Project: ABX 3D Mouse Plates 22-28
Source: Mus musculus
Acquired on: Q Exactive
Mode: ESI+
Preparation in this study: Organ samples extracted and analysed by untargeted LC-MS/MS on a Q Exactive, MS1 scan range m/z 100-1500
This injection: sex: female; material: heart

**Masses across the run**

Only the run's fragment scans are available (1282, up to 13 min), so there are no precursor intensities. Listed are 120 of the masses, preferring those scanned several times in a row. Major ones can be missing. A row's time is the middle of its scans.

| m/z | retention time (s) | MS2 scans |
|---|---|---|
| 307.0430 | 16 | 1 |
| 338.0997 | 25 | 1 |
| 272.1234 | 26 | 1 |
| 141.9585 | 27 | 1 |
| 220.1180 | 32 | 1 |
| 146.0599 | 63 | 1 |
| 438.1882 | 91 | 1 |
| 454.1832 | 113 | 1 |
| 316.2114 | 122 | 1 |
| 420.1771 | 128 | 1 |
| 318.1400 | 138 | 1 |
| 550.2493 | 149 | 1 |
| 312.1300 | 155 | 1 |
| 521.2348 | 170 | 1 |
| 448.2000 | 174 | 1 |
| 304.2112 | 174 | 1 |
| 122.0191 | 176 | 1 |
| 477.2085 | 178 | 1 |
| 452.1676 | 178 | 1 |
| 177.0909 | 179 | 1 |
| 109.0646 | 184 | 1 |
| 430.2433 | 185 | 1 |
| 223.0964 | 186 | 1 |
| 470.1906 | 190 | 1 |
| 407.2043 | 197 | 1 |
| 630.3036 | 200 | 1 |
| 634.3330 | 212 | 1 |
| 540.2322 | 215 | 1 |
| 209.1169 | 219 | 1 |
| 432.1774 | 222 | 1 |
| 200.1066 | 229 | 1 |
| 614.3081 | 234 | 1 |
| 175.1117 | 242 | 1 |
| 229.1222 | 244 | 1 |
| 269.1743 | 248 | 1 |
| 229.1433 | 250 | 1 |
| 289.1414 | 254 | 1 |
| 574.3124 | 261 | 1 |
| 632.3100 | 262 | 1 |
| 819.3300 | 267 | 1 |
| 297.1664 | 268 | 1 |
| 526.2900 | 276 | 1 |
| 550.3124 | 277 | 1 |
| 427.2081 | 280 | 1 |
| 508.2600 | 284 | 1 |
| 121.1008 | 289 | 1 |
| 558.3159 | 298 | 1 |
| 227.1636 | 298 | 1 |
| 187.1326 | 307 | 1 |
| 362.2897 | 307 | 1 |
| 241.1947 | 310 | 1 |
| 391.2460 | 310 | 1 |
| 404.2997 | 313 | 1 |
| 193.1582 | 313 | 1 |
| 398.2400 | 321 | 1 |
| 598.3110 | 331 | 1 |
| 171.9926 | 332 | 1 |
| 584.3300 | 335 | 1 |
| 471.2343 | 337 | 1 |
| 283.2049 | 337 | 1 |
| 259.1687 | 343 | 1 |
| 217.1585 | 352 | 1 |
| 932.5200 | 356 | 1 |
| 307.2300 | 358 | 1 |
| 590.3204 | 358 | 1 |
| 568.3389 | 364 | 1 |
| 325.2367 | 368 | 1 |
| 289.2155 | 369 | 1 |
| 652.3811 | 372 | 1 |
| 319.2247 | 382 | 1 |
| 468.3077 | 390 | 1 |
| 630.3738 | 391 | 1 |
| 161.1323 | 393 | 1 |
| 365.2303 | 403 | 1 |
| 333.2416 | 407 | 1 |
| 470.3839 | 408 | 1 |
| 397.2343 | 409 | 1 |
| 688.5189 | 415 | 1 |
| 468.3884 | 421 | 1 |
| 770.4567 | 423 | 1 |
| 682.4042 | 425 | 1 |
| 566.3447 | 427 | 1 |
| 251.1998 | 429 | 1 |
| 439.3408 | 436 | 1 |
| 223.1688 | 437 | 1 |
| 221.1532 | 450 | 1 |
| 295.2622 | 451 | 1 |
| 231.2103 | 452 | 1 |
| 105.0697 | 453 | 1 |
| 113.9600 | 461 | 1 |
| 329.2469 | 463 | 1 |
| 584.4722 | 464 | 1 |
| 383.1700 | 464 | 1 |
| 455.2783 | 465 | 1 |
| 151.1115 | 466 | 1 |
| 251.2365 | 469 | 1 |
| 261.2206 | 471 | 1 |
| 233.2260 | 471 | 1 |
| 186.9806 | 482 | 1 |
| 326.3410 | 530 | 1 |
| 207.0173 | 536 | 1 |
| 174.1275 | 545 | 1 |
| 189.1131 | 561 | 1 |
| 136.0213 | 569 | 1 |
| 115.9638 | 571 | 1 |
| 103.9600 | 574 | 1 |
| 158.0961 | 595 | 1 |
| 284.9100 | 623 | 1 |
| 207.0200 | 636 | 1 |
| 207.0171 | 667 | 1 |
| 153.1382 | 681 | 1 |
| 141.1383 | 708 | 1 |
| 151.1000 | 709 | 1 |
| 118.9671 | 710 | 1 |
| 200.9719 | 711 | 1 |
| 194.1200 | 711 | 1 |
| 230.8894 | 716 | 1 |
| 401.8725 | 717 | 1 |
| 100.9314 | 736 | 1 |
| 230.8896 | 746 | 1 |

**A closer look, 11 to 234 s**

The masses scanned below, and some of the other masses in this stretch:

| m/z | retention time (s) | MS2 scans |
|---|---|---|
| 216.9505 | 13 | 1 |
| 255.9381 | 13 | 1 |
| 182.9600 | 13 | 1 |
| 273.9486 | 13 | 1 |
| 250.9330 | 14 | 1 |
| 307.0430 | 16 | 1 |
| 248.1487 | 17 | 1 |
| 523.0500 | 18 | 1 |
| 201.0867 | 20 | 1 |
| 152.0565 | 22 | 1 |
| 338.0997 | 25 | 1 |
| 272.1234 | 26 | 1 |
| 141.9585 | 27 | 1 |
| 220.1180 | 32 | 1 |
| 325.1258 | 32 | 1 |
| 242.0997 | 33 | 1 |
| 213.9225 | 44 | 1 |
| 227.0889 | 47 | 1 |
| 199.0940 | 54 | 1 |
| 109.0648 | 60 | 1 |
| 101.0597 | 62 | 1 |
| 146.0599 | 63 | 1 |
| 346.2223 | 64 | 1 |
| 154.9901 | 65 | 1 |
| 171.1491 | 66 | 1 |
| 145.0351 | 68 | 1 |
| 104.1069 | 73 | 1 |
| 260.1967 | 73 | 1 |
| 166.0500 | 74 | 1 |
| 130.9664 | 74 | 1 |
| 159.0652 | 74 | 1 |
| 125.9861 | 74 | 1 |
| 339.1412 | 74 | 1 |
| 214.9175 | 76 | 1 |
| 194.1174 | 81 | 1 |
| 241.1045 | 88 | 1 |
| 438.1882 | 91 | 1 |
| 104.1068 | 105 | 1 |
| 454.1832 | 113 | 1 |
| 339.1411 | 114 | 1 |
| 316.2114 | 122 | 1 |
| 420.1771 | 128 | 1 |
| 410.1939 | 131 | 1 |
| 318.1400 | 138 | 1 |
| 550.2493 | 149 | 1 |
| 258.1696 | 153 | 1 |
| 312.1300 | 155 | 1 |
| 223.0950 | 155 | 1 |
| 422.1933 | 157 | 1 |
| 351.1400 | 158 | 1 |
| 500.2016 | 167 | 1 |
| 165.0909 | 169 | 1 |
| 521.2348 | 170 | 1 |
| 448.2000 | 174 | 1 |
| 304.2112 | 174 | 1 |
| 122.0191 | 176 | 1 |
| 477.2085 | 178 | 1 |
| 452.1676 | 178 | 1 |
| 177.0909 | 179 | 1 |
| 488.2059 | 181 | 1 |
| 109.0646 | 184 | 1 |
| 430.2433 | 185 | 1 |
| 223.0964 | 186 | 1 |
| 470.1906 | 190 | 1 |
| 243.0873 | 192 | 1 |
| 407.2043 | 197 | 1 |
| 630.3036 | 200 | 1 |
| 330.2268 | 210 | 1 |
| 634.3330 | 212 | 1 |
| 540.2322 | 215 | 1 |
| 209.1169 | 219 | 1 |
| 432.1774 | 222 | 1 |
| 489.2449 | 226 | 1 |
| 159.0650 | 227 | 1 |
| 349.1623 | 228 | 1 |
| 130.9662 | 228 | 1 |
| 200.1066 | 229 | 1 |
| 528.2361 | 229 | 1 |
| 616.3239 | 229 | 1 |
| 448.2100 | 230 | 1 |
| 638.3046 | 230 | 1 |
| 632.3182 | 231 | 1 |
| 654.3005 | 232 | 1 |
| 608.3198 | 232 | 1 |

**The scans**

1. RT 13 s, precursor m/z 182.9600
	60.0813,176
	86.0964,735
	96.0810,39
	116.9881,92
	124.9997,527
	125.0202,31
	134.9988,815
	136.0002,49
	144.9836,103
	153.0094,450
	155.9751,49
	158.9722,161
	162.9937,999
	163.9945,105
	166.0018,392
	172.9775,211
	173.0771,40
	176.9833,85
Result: Likely inorganic or metal-containing ion. A better scan would help confirm this. Confidence 0.72.

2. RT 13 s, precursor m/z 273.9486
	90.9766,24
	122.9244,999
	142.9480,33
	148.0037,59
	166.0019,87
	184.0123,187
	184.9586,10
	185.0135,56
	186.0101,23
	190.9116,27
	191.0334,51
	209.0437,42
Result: Likely inorganic or metal-containing ion. A better scan would help confirm this. Confidence 0.78.

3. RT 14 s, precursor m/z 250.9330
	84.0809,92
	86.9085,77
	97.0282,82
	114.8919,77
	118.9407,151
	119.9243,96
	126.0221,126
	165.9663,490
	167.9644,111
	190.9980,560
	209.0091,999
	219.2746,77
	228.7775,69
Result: No annotation.

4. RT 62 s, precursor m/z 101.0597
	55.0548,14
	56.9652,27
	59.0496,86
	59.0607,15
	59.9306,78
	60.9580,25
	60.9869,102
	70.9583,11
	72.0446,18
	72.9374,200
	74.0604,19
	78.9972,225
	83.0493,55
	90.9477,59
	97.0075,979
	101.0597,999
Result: Composition C5H9O2+; not identified further. A better scan would help confirm this. Some main peaks are unassigned, so the spectrum may be mixed.

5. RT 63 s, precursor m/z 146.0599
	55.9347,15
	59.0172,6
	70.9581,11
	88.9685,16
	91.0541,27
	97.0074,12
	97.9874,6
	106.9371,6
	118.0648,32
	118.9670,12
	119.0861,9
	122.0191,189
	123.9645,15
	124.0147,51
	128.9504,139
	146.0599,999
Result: Composition C9H8NO+; not identified further. A better scan would help confirm this.

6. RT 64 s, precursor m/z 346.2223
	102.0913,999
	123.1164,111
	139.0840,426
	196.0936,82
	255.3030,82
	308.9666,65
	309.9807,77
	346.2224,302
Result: Tentative composition C17H32NO6+. A better scan would help confirm this. Confidence 0.74.
Peak formulas, by exact mass:
  102.0913 C5H12NO+
  123.1164 C9H15+
  346.2224 C17H32NO6+ (precursor)

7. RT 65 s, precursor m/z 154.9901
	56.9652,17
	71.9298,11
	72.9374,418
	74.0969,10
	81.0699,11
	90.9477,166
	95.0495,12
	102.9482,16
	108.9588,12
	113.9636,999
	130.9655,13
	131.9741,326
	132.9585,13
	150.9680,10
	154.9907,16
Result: Likely inorganic or metal-containing ion. Confidence 0.80.

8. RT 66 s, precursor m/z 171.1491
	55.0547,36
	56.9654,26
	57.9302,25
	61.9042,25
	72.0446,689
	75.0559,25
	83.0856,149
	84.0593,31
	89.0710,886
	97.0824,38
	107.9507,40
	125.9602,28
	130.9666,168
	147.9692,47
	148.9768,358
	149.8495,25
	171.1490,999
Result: Tentatively 3-Cyclohexyl-1,1-dimethylurea, CN(C)C(=O)NC1CCCCC1 (C9H18N2O, [M+H]+). Confidence 0.58.
Structure candidates for C9H18N2O [M+H]+, most likely first:
  3-Cyclohexyl-1,1-dimethylurea, CN(C)C(=O)NC1CCCCC1 (0.58)
  other (0.42)
Peak formulas, by exact mass:
  55.0547 C4H7+
  72.0446 C3H6NO+ (loss of C6H13N)
  83.0856 C6H11+ (loss of C3H8N2O)
  89.0710 C3H9N2O+ (loss of C6H10)
  171.1490 C9H19N2O+ (precursor)

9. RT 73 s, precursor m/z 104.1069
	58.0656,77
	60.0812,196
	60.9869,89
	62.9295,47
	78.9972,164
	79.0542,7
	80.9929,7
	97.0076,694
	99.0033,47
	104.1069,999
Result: Composition C5H14NO+; not identified further.

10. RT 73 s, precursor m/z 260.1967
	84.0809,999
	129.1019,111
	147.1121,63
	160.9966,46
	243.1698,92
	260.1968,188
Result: Tentatively H-Lys-Leu-OH, CC(C)CC(NC(=O)C(N)CCCCN)C(=O)O or a related isomer (C12H25N3O3, [M+H]+). Confidence 0.57. Class: Carboxylic acids and derivatives.
Peak formulas, by exact mass:
  84.0809 C5H10N+
  129.1019 C6H13N2O+
  147.1121 C6H15N2O2+
  243.1698 C12H23N2O3+ (loss of NH3)
  260.1968 C12H26N3O3+ (precursor)

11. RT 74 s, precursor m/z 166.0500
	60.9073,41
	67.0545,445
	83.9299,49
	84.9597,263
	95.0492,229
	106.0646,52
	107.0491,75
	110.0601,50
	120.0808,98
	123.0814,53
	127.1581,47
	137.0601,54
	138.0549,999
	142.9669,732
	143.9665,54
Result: Composition C8H8NO3+; not identified further. A better scan would help confirm this. Confidence 0.90.
Peak formulas, by exact mass:
  67.0545 C5H7+ (loss of C3HNO3)
  95.0492 C6H7O+ (loss of C2HNO2)
  107.0491 C7H7O+ (loss of CHNO2)
  110.0601 C6H8NO+ (loss of C2O2)
  138.0549 C7H8NO2+ (loss of CO)

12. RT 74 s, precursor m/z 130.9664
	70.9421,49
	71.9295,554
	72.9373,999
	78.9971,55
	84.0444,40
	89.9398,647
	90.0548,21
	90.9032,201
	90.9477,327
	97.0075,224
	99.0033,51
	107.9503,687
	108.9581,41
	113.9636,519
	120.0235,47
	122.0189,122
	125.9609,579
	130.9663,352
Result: Probably not a sample metabolite as such: iron adduct ion, FeC2H5NO2+. Confidence 0.97.

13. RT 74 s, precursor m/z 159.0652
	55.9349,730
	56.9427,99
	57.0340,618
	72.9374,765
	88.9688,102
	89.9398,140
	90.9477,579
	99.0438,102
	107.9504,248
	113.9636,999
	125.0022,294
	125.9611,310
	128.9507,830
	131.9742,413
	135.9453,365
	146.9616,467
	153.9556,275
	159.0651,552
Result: Tentative composition C7H11O4+. A better scan would help confirm this. Some main peaks are unassigned, so the spectrum may be mixed.

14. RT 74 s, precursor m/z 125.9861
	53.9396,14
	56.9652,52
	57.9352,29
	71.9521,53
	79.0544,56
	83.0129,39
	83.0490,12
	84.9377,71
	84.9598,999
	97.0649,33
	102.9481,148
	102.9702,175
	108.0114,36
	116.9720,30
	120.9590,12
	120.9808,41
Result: Likely inorganic or metal-containing ion. Confidence 0.80.

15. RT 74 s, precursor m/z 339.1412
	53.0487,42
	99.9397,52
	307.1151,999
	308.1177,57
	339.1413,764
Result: Tentative composition C15H24NaO7+. Confidence 0.55.
Peak formulas, by exact mass:
  307.1151 C14H20NaO6+ (loss of CH4O)
  339.1413 C15H24NaO7+ (precursor)

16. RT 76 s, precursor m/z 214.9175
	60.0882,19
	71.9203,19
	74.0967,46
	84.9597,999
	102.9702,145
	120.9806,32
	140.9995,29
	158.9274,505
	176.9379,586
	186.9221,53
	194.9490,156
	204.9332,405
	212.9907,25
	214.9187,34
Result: Likely inorganic or metal-containing ion. Confidence 0.80.

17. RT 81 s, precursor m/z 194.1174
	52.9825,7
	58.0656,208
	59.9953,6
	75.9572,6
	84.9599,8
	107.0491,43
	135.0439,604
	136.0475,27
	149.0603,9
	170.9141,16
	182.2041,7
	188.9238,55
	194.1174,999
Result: Tentatively (4-carboxyphenyl)methyl-trimethylazanium, C[N+](C)(C)Cc1ccc(C(=O)O)cc1 (C11H16NO2, [M]+). Confidence 0.57.
Structure candidates for C11H16NO2 [M]+, most likely first:
  (4-carboxyphenyl)methyl-trimethylazanium, C[N+](C)(C)Cc1ccc(C(=O)O)cc1 (0.57)
  (3-carboxyphenyl)methyl-trimethylazanium, C[N+](C)(C)Cc1cccc(C(=O)O)c1 (0.06)
  other (0.37)
Peak formulas, by exact mass:
  58.0656 C3H8N+
  107.0491 C7H7O+ (loss of C4H9NO)
  135.0439 C8H7O2+ (loss of C3H9N)
  194.1174 C11H16NO2+ (precursor)

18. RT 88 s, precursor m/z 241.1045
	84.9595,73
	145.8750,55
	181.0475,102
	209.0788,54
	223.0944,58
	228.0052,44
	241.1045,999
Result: Tentative composition C10H18NaO5+. A better scan would help confirm this. Confidence 0.87.
Peak formulas, by exact mass:
  181.0475 C7H10NaO4+ (loss of C3H8O)
  209.0788 C9H14NaO4+ (loss of CH4O)
  223.0944 C10H16NaO4+ (loss of H2O)
  241.1045 C10H18NaO5+ (precursor)

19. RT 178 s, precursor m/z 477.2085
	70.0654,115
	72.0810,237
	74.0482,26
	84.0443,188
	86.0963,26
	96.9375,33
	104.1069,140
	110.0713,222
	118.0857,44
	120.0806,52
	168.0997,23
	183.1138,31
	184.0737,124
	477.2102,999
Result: By mass alone: 120.0806 C8H10N+, 118.0857 C5H12NO2+, 110.0713 C5H8N3+, 104.1069 C5H14NO+, 86.0963 C5H12N+, 84.0443 C4H6NO+, 72.0810 C4H10N+, 70.0654 C4H8N+. Commonly read as 120.0806 (phenylalanine immonium), 110.0713 (histidine immonium), 104.1069 (choline), though other structures fit.

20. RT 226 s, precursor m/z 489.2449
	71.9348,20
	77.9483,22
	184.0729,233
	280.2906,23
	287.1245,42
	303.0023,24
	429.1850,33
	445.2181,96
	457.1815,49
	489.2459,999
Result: Candidate ion formulas, none certain: C25H38NaO8+, score 0.08.

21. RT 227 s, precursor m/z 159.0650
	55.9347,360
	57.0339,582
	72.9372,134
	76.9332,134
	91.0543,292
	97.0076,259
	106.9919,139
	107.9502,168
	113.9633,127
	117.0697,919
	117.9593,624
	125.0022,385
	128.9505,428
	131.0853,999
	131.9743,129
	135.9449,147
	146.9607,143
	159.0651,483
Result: Composition C7H11O4+; not identified further. A better scan would help confirm this.

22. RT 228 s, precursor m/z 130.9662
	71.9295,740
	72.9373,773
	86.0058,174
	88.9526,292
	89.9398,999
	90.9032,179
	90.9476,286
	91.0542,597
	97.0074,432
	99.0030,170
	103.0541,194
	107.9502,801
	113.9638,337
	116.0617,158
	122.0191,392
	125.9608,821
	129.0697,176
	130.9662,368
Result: Probably not a sample metabolite as such: iron adduct ion, FeC2H5NO2+. Confidence 0.97.

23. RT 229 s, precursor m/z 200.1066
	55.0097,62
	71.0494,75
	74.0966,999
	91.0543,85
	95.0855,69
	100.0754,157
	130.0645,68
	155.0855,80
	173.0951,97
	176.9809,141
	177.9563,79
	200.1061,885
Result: Composition C13H14NO+; not identified further.

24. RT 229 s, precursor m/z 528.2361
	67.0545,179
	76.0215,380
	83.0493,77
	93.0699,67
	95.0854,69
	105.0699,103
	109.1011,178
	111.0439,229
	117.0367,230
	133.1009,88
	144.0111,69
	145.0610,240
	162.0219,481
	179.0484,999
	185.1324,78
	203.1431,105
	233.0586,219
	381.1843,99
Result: C24H38N3O8S+; most likely C24H37N3O8S as [M+H]+. No structure assigned. Confidence 0.86. Class: Carboxylic acids and derivatives.
Structure candidates for C24H37N3O8S [M+H]+, most likely first:
  CCCCCC(O)(CO)C(SCC(NC(=O)CCC(N)C(=O)O)C(=O)NCC(=O)O)c1ccccc1 (0.16)
  other (0.84)
Peak formulas, by exact mass:
  67.0545 C5H7+
  76.0215 C2H6NS+
  83.0493 C5H7O+
  93.0699 C7H9+
  95.0854 C7H11+
  105.0699 C8H9+
  109.1011 C8H13+
  111.0439 C6H7O2+
  117.0367 C5H9OS+
  133.1009 C10H13+
  144.0111 C5H6NO2S+
  145.0610 C5H9N2O3+
  162.0219 C5H8NO3S+
  185.1324 C14H17+
  203.1431 C14H19O+
  381.1843 C19H29N2O4S+

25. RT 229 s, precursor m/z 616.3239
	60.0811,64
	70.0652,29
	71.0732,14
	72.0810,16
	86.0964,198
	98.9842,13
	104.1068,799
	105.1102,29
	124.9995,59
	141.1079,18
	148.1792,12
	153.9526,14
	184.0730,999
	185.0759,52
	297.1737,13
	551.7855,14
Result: A weak lead: LPC 22:6;O3, C30H50NO10P, [M+H]+. Confidence 0.67.
Peak formulas, by exact mass:
  60.0811 C3H10N+
  86.0964 C5H12N+
  104.1068 C5H14NO+
  124.9995 C2H6O4P+
  184.0730 C5H15NO4P+

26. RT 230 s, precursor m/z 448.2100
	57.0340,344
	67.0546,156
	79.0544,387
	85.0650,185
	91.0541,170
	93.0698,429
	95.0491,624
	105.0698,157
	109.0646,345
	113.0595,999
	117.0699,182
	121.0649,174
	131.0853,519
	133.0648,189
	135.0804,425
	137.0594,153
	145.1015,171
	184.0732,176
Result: By mass alone: 145.1015 C11H13+, 135.0804 C9H11O+, 131.0853 C10H11+, 121.0649 C8H9O+, 117.0699 C9H9+, 113.0595 C6H9O2+, 109.0646 C7H9O+, 105.0698 C8H9+, 95.0491 C6H7O+, 93.0698 C7H9+, 91.0541 C7H7+, 85.0650 C5H9O+, 79.0544 C6H7+, 67.0546 C5H7+, 57.0340 C3H5O+. Commonly read as 91.0541 (benzyl or tropylium), though other structures fit. Candidate ion formulas, none certain: C19H34N3O7S+, score 0.44; C27H30NO5+, score 0.40.

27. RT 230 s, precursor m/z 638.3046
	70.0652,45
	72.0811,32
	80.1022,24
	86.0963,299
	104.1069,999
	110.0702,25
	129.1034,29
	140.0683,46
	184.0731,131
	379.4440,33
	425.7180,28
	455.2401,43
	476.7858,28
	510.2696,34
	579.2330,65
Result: Comes out with scan 25, and the two masses fit one molecule, C30H50NO10P, as [M+H]+ there and [M+Na]+ here. A weak lead: LPC 22:6;O3, C30H50NO10P, [M+Na]+. This ion alone may not settle the call. Confidence 0.63.
Peak formulas, by exact mass:
  70.0652 C4H8N+
  86.0963 C5H12N+
  104.1069 C5H14NO+
  140.0683 C5H11NNaO2+
  579.2330 C27H41NaO10P+ (loss of C3H9N)

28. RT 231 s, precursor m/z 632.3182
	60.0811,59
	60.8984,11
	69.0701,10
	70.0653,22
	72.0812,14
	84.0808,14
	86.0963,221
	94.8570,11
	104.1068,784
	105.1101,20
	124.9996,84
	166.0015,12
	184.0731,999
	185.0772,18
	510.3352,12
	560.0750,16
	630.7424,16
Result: Tentative composition C30H51NO11P+. This ion alone may not settle the call. Confidence 0.78.
Peak formulas, by exact mass:
  60.0811 C3H10N+
  86.0963 C5H12N+
  104.1068 C5H14NO+
  124.9996 C2H6O4P+
  184.0731 C5H15NO4P+

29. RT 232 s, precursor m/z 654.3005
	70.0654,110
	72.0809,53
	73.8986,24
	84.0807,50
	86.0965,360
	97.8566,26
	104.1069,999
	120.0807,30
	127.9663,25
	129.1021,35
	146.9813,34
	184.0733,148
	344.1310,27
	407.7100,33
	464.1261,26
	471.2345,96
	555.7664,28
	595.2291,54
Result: By mass alone: 104.1069 C5H14NO+, 86.0965 C5H12N+, 84.0807 C5H10N+, 72.0809 C4H10N+, 70.0654 C4H8N+. Commonly read as 104.1069 (choline), though other structures fit. Candidate ion formulas, none certain: C34H44N3O10+, score 0.12.

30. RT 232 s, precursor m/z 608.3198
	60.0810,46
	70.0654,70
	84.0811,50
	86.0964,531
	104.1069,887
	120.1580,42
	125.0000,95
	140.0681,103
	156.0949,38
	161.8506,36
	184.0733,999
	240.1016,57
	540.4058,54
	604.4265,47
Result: By mass alone: 104.1069 C5H14NO+, 86.0964 C5H12N+, 70.0654 C4H8N+. Commonly read as 104.1069 (choline), though other structures fit. Candidate ion formulas, none certain: C33H47NNaO8+, score 0.10.

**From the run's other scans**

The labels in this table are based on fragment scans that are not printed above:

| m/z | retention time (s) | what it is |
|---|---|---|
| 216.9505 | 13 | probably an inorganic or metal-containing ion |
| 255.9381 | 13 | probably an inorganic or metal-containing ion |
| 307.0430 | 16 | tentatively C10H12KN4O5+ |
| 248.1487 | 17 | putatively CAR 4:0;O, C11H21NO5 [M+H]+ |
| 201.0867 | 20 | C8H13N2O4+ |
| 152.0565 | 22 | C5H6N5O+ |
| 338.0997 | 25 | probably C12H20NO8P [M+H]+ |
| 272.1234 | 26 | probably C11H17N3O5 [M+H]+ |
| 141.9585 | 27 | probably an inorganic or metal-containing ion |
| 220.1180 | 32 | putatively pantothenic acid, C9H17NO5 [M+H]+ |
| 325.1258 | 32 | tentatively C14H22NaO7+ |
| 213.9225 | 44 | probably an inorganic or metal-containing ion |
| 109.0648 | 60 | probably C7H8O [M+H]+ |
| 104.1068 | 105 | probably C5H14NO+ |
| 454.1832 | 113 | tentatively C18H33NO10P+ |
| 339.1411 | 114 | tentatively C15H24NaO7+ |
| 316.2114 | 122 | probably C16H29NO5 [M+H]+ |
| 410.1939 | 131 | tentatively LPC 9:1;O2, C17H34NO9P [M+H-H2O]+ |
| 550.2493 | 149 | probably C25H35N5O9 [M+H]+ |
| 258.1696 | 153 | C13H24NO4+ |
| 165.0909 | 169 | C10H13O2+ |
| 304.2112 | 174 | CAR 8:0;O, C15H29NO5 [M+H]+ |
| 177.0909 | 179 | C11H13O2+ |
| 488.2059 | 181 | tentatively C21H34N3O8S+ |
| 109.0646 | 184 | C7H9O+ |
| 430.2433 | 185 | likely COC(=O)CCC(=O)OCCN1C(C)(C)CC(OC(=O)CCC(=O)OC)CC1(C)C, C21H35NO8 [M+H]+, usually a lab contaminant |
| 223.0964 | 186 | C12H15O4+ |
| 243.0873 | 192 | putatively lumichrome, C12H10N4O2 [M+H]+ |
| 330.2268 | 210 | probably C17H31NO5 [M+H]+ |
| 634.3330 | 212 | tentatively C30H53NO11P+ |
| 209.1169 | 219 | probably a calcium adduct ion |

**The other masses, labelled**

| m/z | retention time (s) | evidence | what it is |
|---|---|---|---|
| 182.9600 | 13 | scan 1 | probably an inorganic or metal-containing ion |
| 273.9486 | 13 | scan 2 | probably an inorganic or metal-containing ion |
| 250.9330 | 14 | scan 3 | unlabelled |
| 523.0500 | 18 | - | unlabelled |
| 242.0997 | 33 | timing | probably [M+Na]+ of the molecule that gives 220.1180 (putatively pantothenic acid) |
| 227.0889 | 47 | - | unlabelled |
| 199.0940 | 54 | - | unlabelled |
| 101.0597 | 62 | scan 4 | probably C5H9O2+ (the spectrum may be mixed) |
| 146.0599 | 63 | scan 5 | probably C9H8NO+ |
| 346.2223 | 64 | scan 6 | tentatively C17H32NO6+ |
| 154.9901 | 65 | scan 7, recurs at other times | probably an inorganic or metal-containing ion (perhaps background, or a peak's tail) |
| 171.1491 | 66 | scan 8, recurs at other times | tentatively 3-Cyclohexyl-1,1-dimethylurea, C9H18N2O [M+H]+ (perhaps background, or a peak's tail) |
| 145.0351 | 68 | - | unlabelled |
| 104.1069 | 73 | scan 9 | probably C5H14NO+ |
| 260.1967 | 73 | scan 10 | tentatively H-Lys-Leu-OH or an isomer, C12H25N3O3 [M+H]+ |
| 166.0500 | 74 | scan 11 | probably C8H8NO3+ |
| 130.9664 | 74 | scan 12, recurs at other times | probably an iron adduct ion (perhaps background, or a peak's tail) |
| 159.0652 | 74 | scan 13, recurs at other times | tentatively C7H11O4+ (the spectrum may be mixed) (perhaps background, or a peak's tail) |
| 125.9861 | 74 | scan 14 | probably an inorganic or metal-containing ion |
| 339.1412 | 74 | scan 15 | tentatively C15H24NaO7+ |
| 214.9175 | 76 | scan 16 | probably an inorganic or metal-containing ion |
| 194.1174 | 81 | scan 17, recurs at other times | tentatively (4-carboxyphenyl)methyl-trimethylazanium, C11H16NO2 [M]+, usually a lab contaminant (perhaps background, or a peak's tail) |
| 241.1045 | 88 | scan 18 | tentatively C10H18NaO5+ |
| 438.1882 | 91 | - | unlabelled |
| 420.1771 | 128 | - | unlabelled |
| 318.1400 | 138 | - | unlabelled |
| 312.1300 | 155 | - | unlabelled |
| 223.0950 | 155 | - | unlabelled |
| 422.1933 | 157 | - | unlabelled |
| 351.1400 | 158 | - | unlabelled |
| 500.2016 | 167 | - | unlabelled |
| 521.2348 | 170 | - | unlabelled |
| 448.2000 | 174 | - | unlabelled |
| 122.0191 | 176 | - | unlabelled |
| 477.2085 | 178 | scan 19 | unlabelled |
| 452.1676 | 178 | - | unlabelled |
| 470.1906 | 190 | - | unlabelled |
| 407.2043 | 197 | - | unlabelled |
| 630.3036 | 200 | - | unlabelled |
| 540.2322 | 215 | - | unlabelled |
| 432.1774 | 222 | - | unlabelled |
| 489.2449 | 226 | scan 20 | unlabelled |
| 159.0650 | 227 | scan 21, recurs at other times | probably C7H11O4+ (perhaps background, or a peak's tail) |
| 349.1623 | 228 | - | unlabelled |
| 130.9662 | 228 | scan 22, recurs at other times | probably an iron adduct ion (perhaps background, or a peak's tail) |
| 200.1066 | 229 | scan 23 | probably C13H14NO+ |
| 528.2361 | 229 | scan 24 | probably C24H37N3O8S [M+H]+ |
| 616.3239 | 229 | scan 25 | tentatively LPC 22:6;O3, C30H50NO10P [M+H]+ |
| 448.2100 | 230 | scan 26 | unlabelled |
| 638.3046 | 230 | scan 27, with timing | probably [M+Na]+ of the molecule that gives 616.3239 (tentatively LPC 22:6;O3) |
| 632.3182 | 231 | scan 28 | tentatively C30H51NO11P+ |
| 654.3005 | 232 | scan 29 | unlabelled |
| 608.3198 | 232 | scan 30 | unlabelled |

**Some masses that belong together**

- At 32 s, 2 masses probably come from one molecule, putatively pantothenic acid (C9H17NO5): 220.1180 [M+H]+ and 242.0997 [M+Na]+.
- At 229 s, 2 masses probably come from one molecule, tentatively LPC 22:6;O3 (C30H50NO10P): 616.3239 [M+H]+ and 638.3046 [M+Na]+.